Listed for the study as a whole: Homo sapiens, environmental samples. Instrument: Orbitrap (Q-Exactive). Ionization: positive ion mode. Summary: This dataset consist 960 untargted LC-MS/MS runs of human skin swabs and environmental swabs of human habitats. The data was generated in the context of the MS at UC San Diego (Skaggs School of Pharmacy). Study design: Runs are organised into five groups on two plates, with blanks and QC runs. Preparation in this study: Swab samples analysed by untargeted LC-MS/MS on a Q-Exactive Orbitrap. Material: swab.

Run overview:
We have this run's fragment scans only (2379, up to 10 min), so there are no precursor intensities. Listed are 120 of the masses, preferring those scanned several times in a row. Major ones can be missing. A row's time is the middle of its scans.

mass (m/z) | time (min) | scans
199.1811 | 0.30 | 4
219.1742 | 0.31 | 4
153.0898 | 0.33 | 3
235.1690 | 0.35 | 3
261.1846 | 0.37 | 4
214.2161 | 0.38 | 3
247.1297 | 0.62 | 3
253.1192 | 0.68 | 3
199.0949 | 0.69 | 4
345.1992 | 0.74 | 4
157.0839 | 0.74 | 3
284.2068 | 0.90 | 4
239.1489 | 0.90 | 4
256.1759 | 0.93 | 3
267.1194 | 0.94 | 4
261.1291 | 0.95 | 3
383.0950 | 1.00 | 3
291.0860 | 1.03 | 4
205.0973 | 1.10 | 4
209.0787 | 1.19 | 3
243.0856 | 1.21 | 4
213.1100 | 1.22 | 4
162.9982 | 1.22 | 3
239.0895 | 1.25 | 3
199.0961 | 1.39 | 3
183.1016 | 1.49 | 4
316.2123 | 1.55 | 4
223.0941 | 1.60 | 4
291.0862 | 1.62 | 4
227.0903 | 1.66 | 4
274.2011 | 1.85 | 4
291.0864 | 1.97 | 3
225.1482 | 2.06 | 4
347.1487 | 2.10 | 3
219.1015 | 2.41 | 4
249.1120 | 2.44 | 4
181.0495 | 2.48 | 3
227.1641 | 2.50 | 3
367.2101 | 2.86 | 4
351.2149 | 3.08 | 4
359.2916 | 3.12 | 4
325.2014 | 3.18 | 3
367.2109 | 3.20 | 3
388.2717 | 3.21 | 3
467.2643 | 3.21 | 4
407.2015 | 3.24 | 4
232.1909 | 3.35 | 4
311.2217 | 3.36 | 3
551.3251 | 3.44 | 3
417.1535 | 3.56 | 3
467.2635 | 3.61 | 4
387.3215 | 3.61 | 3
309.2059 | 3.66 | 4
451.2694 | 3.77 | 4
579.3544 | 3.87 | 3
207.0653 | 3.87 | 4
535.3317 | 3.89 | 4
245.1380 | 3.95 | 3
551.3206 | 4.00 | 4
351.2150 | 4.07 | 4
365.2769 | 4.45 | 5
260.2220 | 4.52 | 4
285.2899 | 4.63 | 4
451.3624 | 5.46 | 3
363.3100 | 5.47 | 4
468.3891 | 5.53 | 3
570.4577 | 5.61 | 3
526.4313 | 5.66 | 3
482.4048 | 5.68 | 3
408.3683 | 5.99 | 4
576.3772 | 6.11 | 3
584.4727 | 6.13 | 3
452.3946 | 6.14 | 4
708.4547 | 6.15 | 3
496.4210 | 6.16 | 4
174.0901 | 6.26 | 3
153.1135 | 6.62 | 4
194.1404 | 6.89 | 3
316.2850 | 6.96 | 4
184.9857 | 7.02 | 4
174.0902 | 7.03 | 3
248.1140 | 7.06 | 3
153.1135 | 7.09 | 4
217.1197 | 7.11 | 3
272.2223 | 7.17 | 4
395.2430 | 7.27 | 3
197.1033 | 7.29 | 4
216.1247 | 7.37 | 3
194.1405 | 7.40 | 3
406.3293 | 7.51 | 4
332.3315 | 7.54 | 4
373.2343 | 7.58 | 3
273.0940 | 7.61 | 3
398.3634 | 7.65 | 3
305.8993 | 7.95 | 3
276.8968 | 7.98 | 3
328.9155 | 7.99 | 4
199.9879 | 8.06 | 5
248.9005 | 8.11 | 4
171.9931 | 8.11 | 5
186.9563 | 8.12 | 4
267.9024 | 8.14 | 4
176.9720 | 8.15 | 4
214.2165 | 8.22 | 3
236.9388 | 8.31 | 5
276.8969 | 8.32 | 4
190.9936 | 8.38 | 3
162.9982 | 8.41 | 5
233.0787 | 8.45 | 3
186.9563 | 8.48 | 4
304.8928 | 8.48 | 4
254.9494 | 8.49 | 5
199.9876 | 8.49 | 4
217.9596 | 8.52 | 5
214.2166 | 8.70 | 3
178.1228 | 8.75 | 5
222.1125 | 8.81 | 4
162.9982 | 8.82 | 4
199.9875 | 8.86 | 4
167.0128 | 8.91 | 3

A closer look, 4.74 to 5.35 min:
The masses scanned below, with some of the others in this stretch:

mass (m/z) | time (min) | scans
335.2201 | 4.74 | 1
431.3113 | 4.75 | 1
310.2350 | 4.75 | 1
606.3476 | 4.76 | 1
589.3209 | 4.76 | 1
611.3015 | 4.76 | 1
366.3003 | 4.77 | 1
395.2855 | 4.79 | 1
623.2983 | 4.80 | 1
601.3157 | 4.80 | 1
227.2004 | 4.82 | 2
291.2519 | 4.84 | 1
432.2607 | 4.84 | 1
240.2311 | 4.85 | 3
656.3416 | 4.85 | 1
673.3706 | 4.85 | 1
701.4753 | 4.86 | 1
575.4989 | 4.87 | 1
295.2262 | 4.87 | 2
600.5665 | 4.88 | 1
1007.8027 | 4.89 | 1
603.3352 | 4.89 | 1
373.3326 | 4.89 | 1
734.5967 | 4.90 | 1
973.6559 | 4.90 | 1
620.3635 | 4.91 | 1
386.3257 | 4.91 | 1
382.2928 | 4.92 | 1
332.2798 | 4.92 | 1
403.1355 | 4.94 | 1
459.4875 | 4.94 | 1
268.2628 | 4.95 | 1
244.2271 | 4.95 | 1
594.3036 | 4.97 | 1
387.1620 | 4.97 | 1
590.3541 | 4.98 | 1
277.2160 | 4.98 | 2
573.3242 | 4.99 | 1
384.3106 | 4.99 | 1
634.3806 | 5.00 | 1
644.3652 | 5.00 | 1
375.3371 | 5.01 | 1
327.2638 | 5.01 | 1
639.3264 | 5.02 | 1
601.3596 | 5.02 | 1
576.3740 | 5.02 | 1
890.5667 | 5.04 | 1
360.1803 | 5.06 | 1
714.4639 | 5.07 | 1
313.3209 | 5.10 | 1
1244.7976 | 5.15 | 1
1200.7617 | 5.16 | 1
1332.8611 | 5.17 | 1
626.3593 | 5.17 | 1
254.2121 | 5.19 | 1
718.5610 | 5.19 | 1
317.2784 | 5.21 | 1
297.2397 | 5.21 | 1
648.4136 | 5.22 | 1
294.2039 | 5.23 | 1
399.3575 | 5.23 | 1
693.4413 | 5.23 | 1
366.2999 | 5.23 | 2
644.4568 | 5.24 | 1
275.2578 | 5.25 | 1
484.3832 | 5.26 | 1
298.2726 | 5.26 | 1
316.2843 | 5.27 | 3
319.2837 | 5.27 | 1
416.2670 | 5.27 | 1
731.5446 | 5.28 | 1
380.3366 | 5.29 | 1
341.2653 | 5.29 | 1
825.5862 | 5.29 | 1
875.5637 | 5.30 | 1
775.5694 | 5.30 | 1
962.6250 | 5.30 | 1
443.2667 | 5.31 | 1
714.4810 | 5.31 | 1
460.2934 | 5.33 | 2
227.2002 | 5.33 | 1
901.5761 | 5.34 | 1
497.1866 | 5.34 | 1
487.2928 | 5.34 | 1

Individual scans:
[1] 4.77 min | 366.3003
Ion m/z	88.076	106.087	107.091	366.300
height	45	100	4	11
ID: The ion is C22H40NO3+.
Peak formulas, by exact mass:
366.300 C22H40NO3+ (precursor)
106.087 C4H12NO2+
88.076 C4H10NO+

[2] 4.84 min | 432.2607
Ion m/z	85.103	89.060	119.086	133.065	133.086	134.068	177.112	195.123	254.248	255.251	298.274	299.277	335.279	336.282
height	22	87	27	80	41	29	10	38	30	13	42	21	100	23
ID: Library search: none. No confident formula. By mass alone: 119.086 C9H11+, 89.060 C4H9O2+. Commonly read as 89.060 (polyethylene glycol unit), though other structures fit.

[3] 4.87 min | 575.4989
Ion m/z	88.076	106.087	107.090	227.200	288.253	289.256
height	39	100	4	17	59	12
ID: The ion is C32H67N2O6+. Class: Fatty Acyls.
Peak formulas, by exact mass:
288.253 C16H34NO3+
227.200 C14H27O2+
106.087 C4H12NO2+
88.076 C4H10NO+

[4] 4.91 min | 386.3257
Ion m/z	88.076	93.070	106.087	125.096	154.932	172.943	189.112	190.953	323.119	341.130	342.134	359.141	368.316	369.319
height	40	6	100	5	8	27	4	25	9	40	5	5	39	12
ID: Best ion formula, uncertain: C22H44NO4+. Class: Fatty Acyls.
Peak formulas, by exact mass:
368.316 C22H42NO3+
189.112 C9H17O4+
125.096 C8H13O+
106.087 C4H12NO2+
93.070 C7H9+
88.076 C4H10NO+

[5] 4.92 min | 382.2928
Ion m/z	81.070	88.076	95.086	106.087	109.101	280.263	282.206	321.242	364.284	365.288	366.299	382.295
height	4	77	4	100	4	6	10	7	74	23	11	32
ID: The ion is C22H40NO4+. Class: Fatty Acyls.
Peak formulas, by exact mass:
382.295 C22H40NO4+ (precursor)
364.284 C22H38NO3+
321.242 C20H33O3+
282.206 C16H28NO3+
280.263 C18H34NO+
109.101 C8H13+
106.087 C4H12NO2+
95.086 C7H11+
88.076 C4H10NO+
81.070 C6H9+

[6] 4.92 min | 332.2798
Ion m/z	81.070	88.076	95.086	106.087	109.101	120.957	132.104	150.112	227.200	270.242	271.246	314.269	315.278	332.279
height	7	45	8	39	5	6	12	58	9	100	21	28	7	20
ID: C18H38NO4+; most likely C18H37NO4 as [M+H]+. No structure assigned. Class: Fatty Acyls.
Peak formulas, by exact mass:
332.279 C18H38NO4+ (precursor)
314.269 C18H36NO3+
270.242 C16H32NO2+
227.200 C14H27O2+
150.112 C6H16NO3+
109.101 C8H13+
106.087 C4H12NO2+
95.086 C7H11+
88.076 C4H10NO+
81.070 C6H9+
Possible structures for C18H37NO4 [M+H]+ (probability):
CCCCCCCCCCCC(=O)N(CCO)CCOCCO (in silico) 21%
not listed 79%

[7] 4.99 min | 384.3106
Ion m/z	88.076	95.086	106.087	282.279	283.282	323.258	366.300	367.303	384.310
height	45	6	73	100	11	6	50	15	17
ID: The ion is C22H42NO4+. Class: Fatty Acyls.
Peak formulas, by exact mass:
384.310 C22H42NO4+ (precursor)
366.300 C22H40NO3+
323.258 C20H35O3+
282.279 C18H36NO+
106.087 C4H12NO2+
95.086 C7H11+
88.076 C4H10NO+

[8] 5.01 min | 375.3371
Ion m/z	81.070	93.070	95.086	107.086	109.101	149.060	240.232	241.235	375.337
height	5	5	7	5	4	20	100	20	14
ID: [M]+ of C24H43N2O; a weak lead is benzyl-[3-(dodecanoylamino)propyl]-dimethylazanium, CCCCCCCCCCCC(=O)NCCC[N+](C)(C)Cc1ccccc1 or something close to it. Class: Benzene and substituted derivatives.
Peak formulas, by exact mass:
375.337 C24H43N2O+ (precursor)
240.232 C15H30NO+
109.101 C8H13+
107.086 C8H11+
95.086 C7H11+
93.070 C7H9+
81.070 C6H9+

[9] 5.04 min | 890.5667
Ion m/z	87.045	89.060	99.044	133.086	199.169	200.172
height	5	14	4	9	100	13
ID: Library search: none. No confident formula. By mass alone: 133.086 C6H13O3+, 89.060 C4H9O2+, 87.045 C4H7O2+.

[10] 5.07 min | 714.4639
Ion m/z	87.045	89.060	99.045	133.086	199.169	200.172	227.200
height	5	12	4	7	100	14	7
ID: C34H68NO14+; most likely C34H64O14 as [M+NH4]+. No structure assigned.
Peak formulas, by exact mass:
227.200 C14H27O2+
199.169 C12H23O2+
133.086 C6H13O3+
89.060 C4H9O2+
87.045 C4H7O2+

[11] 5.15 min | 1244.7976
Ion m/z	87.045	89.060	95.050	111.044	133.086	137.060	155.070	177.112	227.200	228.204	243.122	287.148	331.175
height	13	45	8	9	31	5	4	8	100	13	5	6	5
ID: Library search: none. No confident formula. By mass alone: 133.086 C6H13O3+, 111.044 C6H7O2+, 95.050 C6H7O+, 89.060 C4H9O2+, 87.045 C4H7O2+. Commonly read as 133.086 (polyethylene glycol unit), 89.060 (polyethylene glycol unit), though other structures fit.

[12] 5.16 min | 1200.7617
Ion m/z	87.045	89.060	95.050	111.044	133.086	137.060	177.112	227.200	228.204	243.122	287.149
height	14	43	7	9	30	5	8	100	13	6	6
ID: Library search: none. No confident formula. By mass alone: 111.044 C6H7O2+, 95.050 C6H7O+, 89.060 C4H9O2+, 87.045 C4H7O2+. Commonly read as 89.060 (polyethylene glycol unit), though other structures fit.

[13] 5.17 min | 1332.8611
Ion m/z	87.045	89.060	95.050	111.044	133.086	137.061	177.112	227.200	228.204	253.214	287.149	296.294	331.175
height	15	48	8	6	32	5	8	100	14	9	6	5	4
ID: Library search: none. No confident formula. By mass alone: 133.086 C6H13O3+, 111.044 C6H7O2+, 95.050 C6H7O+, 89.060 C4H9O2+, 87.045 C4H7O2+. Commonly read as 133.086 (polyethylene glycol unit), 89.060 (polyethylene glycol unit), though other structures fit.

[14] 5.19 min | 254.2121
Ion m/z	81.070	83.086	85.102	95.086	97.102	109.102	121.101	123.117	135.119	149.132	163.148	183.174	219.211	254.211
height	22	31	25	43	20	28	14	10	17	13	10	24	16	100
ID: Best ion formula, uncertain: C15H28NO2+.
Peak formulas, by exact mass:
254.211 C15H28NO2+ (precursor)
183.174 C12H23O+
163.148 C12H19+
149.132 C11H17+
123.117 C9H15+
121.101 C9H13+
109.102 C8H13+
97.102 C7H13+
95.086 C7H11+
85.102 C6H13+
83.086 C6H11+
81.070 C6H9+

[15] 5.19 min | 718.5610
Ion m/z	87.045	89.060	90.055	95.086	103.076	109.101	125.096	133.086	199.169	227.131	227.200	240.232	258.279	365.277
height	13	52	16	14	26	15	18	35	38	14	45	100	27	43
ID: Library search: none. No confident formula. By mass alone: 133.086 C6H13O3+, 125.096 C8H13O+, 109.101 C8H13+, 103.076 C5H11O2+, 95.086 C7H11+, 90.055 C3H8NO2+, 89.060 C4H9O2+, 87.045 C4H7O2+. Commonly read as 133.086 (polyethylene glycol unit), 89.060 (polyethylene glycol unit), though other structures fit.

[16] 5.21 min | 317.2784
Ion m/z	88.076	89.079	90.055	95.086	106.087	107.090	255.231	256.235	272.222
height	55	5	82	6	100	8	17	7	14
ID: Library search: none. Ranked ion formulas (unconfirmed): C17H37N2O3+, score 0.15. Losses from the precursor: C2H7N to 272.222. By mass alone: 106.087 C4H12NO2+, 95.086 C7H11+, 90.055 C3H8NO2+, 88.076 C4H10NO+.

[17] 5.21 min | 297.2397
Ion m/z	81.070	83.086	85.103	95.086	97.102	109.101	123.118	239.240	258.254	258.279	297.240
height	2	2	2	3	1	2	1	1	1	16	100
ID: The ion is C16H34NaO3+. This ion alone may not settle the call.

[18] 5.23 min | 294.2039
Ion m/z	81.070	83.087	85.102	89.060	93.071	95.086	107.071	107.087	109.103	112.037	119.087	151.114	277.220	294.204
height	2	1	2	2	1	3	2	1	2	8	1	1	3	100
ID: [M+Na]+ of C15H29NO3; probably 2-(dodecanoylamino)propanoic acid, CCCCCCCCCCCC(=O)NC(C)C(=O)O or a near isomer. Class: Carboxylic acids and derivatives. This ion alone may not settle the call.
Peak formulas, by exact mass:
294.204 C15H29NNaO3+ (precursor)
112.037 C3H7NNaO2+
107.071 C4H11O3+
95.086 C7H11+
85.102 C6H13+
81.070 C6H9+

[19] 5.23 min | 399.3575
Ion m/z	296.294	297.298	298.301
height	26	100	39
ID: The ion is C23H47N2O3+. Some main peaks are unassigned, so the spectrum may be mixed.

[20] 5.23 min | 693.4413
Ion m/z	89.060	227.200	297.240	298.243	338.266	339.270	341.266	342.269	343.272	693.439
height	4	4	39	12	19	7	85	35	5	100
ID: C33H66NaO13+; most likely C33H66O13 as [M+Na]+. No structure assigned. This ion alone may not settle the call.
Peak formulas, by exact mass:
693.439 C33H66NaO13+ (precursor)
341.266 C18H38NaO4+
297.240 C16H34NaO3+
227.200 C14H27O2+
89.060 C4H9O2+

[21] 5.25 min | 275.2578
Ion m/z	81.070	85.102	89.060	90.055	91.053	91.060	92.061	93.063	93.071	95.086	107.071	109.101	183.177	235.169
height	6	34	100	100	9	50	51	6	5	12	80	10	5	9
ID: The ion is C16H35O3+.
Peak formulas, by exact mass:
109.101 C8H13+
107.071 C4H11O3+
95.086 C7H11+
85.102 C6H13+
81.070 C6H9+

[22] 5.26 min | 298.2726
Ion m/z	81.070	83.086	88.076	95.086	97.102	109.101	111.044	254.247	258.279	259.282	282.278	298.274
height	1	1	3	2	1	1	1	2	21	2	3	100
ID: Best ion formula, uncertain: C18H36NO2+. A better scan would help confirm this.
Peak formulas, by exact mass:
298.274 C18H36NO2+ (precursor)
254.247 C16H32NO+
111.044 C6H7O2+
109.101 C8H13+
97.102 C7H13+
95.086 C7H11+
83.086 C6H11+
81.070 C6H9+

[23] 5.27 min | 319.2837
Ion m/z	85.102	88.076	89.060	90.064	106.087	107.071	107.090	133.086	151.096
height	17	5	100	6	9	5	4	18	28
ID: Tentative: Triethylene Glycol Monododecyl Ether (C18H38O4, [M+H]+), CCCCCCCCCCCCOCCOCCOCCO, or a close isomer. Chain, branch and double-bond positions are not determined.
Peak formulas, by exact mass:
151.096 C6H15O4+
107.071 C4H11O3+
85.102 C6H13+

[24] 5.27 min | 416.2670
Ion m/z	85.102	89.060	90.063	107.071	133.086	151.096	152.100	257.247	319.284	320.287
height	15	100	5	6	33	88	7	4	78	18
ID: [M+NH4]+ of C18H38O7S; probably 2-[2-(2-dodecoxyethoxy)ethoxy]ethyl hydrogen sulfate, CCCCCCCCCCCCOCCOCCOCCOS(=O)(=O)O or a near isomer. Class: Organic sulfuric acids and derivatives.
Peak formulas, by exact mass:
319.284 C18H39O4+
257.247 C16H33O2+
151.096 C6H15O4+
133.086 C6H13O3+
107.071 C4H11O3+
89.060 C4H9O2+
85.102 C6H13+

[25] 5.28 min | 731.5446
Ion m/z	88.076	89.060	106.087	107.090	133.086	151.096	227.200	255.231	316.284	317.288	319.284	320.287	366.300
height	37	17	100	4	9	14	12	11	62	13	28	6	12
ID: Best ion formula, uncertain: C42H76NaO8+. This ion alone may not settle the call. Some main peaks are unassigned, so the spectrum may be mixed.

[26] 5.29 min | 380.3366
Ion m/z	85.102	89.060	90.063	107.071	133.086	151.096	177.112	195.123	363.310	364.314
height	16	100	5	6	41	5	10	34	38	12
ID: [M+NH4]+ of C20H42O5; probably 3,6,9,12-Tetraoxatetracosan-1-ol, CCCCCCCCCCCCOCCOCCOCCOCCO or a near isomer. Class: Organooxygen compounds.
Peak formulas, by exact mass:
363.310 C20H43O5+
195.123 C8H19O5+
151.096 C6H15O4+
107.071 C4H11O3+
85.102 C6H13+

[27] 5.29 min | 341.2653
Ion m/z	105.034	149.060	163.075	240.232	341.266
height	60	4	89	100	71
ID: Comes out with scan 23, and the two masses fit one molecule, C18H38O4, as [M+H]+ there and [M+Na]+ here. The ion is then C18H38NaO4+.

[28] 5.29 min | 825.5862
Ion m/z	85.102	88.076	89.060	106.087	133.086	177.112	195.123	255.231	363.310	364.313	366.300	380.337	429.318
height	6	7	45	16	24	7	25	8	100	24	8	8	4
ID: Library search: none. No confident formula. By mass alone: 106.087 C4H12NO2+, 89.060 C4H9O2+, 88.076 C4H10NO+, 85.102 C6H13+. Commonly read as 89.060 (polyethylene glycol unit), though other structures fit.

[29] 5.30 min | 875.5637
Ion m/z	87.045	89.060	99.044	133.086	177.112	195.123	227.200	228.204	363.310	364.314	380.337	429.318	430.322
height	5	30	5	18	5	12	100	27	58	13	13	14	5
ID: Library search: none. No confident formula. By mass alone: 133.086 C6H13O3+, 89.060 C4H9O2+, 87.045 C4H7O2+. Commonly read as 133.086 (polyethylene glycol unit), 89.060 (polyethylene glycol unit), though other structures fit.

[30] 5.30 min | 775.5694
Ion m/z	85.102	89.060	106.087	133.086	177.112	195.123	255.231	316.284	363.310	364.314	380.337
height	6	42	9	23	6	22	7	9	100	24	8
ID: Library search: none. No confident formula. By mass alone: 133.086 C6H13O3+, 106.087 C4H12NO2+, 89.060 C4H9O2+, 85.102 C6H13+. Commonly read as 133.086 (polyethylene glycol unit), 89.060 (polyethylene glycol unit), though other structures fit.

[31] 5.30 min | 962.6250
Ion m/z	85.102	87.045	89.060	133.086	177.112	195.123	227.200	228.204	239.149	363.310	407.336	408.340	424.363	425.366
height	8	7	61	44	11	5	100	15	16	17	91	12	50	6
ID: Best ion formula, uncertain: C44H93NNaO19+. This ion alone may not settle the call.
Peak formulas, by exact mass:
407.336 C22H47O6+
363.310 C20H43O5+
239.149 C10H23O6+
227.200 C14H27O2+
195.123 C8H19O5+
177.112 C8H17O4+
133.086 C6H13O3+
89.060 C4H9O2+
87.045 C4H7O2+
85.102 C6H13+

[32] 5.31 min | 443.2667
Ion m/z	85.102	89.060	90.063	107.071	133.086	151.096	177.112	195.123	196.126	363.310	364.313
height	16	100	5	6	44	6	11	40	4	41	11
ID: [M+H]+ of C20H42O8S; probably CCCCCCCCCCCCOCCOCCOCCOCCOS(=O)(=O)O or a near isomer. Class: Organic sulfuric acids and derivatives.
Peak formulas, by exact mass:
363.310 C20H43O5+
195.123 C8H19O5+
177.112 C8H17O4+
151.096 C6H15O4+
133.086 C6H13O3+
107.071 C4H11O3+
89.060 C4H9O2+
85.102 C6H13+

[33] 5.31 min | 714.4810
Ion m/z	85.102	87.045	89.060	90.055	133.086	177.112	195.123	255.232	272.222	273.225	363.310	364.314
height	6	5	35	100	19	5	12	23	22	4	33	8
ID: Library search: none. Ranked ion formulas (unconfirmed): C38H68NO11+, score 0.12. By mass alone: 133.086 C6H13O3+, 90.055 C3H8NO2+, 89.060 C4H9O2+, 85.102 C6H13+. Commonly read as 133.086 (polyethylene glycol unit), 89.060 (polyethylene glycol unit), though other structures fit.

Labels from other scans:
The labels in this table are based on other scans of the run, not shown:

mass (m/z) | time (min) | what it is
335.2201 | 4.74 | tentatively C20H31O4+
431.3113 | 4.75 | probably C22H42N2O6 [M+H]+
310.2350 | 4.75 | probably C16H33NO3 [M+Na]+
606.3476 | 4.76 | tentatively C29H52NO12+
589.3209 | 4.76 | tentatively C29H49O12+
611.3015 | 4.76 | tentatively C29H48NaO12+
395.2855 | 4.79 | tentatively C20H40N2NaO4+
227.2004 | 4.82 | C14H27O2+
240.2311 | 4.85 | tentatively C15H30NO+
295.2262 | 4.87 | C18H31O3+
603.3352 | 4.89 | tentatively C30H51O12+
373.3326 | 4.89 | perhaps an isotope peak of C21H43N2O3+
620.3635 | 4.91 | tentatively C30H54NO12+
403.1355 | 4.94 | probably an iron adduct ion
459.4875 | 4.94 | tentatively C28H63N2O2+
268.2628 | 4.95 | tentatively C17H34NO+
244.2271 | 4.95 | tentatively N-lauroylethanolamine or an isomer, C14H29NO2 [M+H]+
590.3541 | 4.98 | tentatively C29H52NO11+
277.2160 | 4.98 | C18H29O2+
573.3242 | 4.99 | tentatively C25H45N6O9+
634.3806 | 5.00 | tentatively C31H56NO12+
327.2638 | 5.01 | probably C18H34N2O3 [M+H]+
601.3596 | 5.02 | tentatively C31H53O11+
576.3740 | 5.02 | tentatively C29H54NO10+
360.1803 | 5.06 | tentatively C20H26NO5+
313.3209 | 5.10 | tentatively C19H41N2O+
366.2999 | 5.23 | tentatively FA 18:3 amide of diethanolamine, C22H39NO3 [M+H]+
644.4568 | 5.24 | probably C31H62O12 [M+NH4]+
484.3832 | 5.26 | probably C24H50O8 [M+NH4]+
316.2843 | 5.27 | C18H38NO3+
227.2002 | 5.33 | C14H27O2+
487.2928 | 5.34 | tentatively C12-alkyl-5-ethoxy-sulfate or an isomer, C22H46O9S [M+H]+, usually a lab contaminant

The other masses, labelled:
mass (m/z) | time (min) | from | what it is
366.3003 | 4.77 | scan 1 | C22H40NO3+
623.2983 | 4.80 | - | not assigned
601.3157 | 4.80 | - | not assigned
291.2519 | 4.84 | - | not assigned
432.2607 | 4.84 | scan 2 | not assigned
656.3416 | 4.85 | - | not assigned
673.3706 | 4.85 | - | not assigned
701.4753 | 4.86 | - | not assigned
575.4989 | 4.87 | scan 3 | C32H67N2O6+
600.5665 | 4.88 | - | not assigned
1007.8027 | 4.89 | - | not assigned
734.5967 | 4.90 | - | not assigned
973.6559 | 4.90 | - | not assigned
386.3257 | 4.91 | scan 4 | tentatively C22H44NO4+
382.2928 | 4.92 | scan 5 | C22H40NO4+
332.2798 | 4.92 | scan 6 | probably C18H37NO4 [M+H]+
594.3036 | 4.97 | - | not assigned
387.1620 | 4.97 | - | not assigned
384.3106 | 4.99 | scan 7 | C22H42NO4+
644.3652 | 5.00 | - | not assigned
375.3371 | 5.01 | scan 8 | tentatively benzyl-[3-(dodecanoylamino)propyl]-dimethylazanium or an isomer, C24H43N2O [M]+, usually a lab contaminant
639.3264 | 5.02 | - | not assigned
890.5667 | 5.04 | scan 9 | not assigned
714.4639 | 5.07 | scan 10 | probably C34H64O14 [M+NH4]+
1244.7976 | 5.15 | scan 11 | not assigned
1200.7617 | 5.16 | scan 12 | not assigned
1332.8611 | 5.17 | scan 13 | not assigned
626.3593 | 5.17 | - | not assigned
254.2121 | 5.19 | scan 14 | tentatively C15H28NO2+
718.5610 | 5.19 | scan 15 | not assigned
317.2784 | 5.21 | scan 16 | not assigned
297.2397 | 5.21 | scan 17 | probably C16H34NaO3+
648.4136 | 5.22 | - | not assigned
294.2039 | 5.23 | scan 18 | likely 2-(dodecanoylamino)propanoic acid or an isomer, C15H29NO3 [M+Na]+
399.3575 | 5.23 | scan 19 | probably C23H47N2O3+ (the spectrum may be mixed)
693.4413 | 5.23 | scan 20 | probably C33H66O13 [M+Na]+
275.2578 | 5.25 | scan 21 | C16H35O3+, in a PEG-type series, so probably a contaminant
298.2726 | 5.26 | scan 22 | tentatively C18H36NO2+
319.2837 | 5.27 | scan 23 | tentatively Triethylene Glycol Monododecyl Ether or an isomer, C18H38O4 [M+H]+, usually a lab contaminant
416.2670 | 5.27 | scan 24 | likely 2-[2-(2-dodecoxyethoxy)ethoxy]ethyl hydrogen sulfate or an isomer, C18H38O7S [M+NH4]+, usually a lab contaminant
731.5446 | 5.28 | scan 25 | tentatively C42H76NaO8+ (the spectrum may be mixed)
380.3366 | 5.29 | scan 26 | likely 3,6,9,12-Tetraoxatetracosan-1-ol or an isomer, C20H42O5 [M+NH4]+, usually a lab contaminant
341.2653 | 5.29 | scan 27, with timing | probably [M+Na]+ of the molecule that gives 319.2837 (tentatively Triethylene Glycol Monododecyl Ether or an isomer), usually a lab contaminant
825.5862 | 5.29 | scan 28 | not assigned
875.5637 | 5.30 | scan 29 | not assigned
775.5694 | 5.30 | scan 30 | not assigned
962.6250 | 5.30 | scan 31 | tentatively C44H93NNaO19+
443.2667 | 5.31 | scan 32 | likely CCCCCCCCCCCCOCCOCCOCCOCCOS(=O)(=O)O or an isomer, C20H42O8S [M+H]+, usually a lab contaminant
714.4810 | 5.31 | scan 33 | not assigned
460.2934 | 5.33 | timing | probably [M+NH4]+ of the molecule that gives 443.2667 (likely CCCCCCCCCCCCOCCOCCOCCOCCOS(=O)(=O)O or an isomer), usually a lab contaminant
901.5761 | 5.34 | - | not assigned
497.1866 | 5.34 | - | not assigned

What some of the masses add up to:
- At 5.27 min, 2 masses probably come from one molecule, tentatively Triethylene Glycol Monododecyl Ether or an isomer (C18H38O4), usually a lab contaminant: 319.2837 [M+H]+ and 341.2653 [M+Na]+.
- At 5.31 min, 2 masses probably come from one molecule, likely CCCCCCCCCCCCOCCOCCOCCOCCOS(=O)(=O)O or an isomer (C20H42O8S), usually a lab contaminant: 443.2667 [M+H]+ and 460.2934 [M+NH4]+.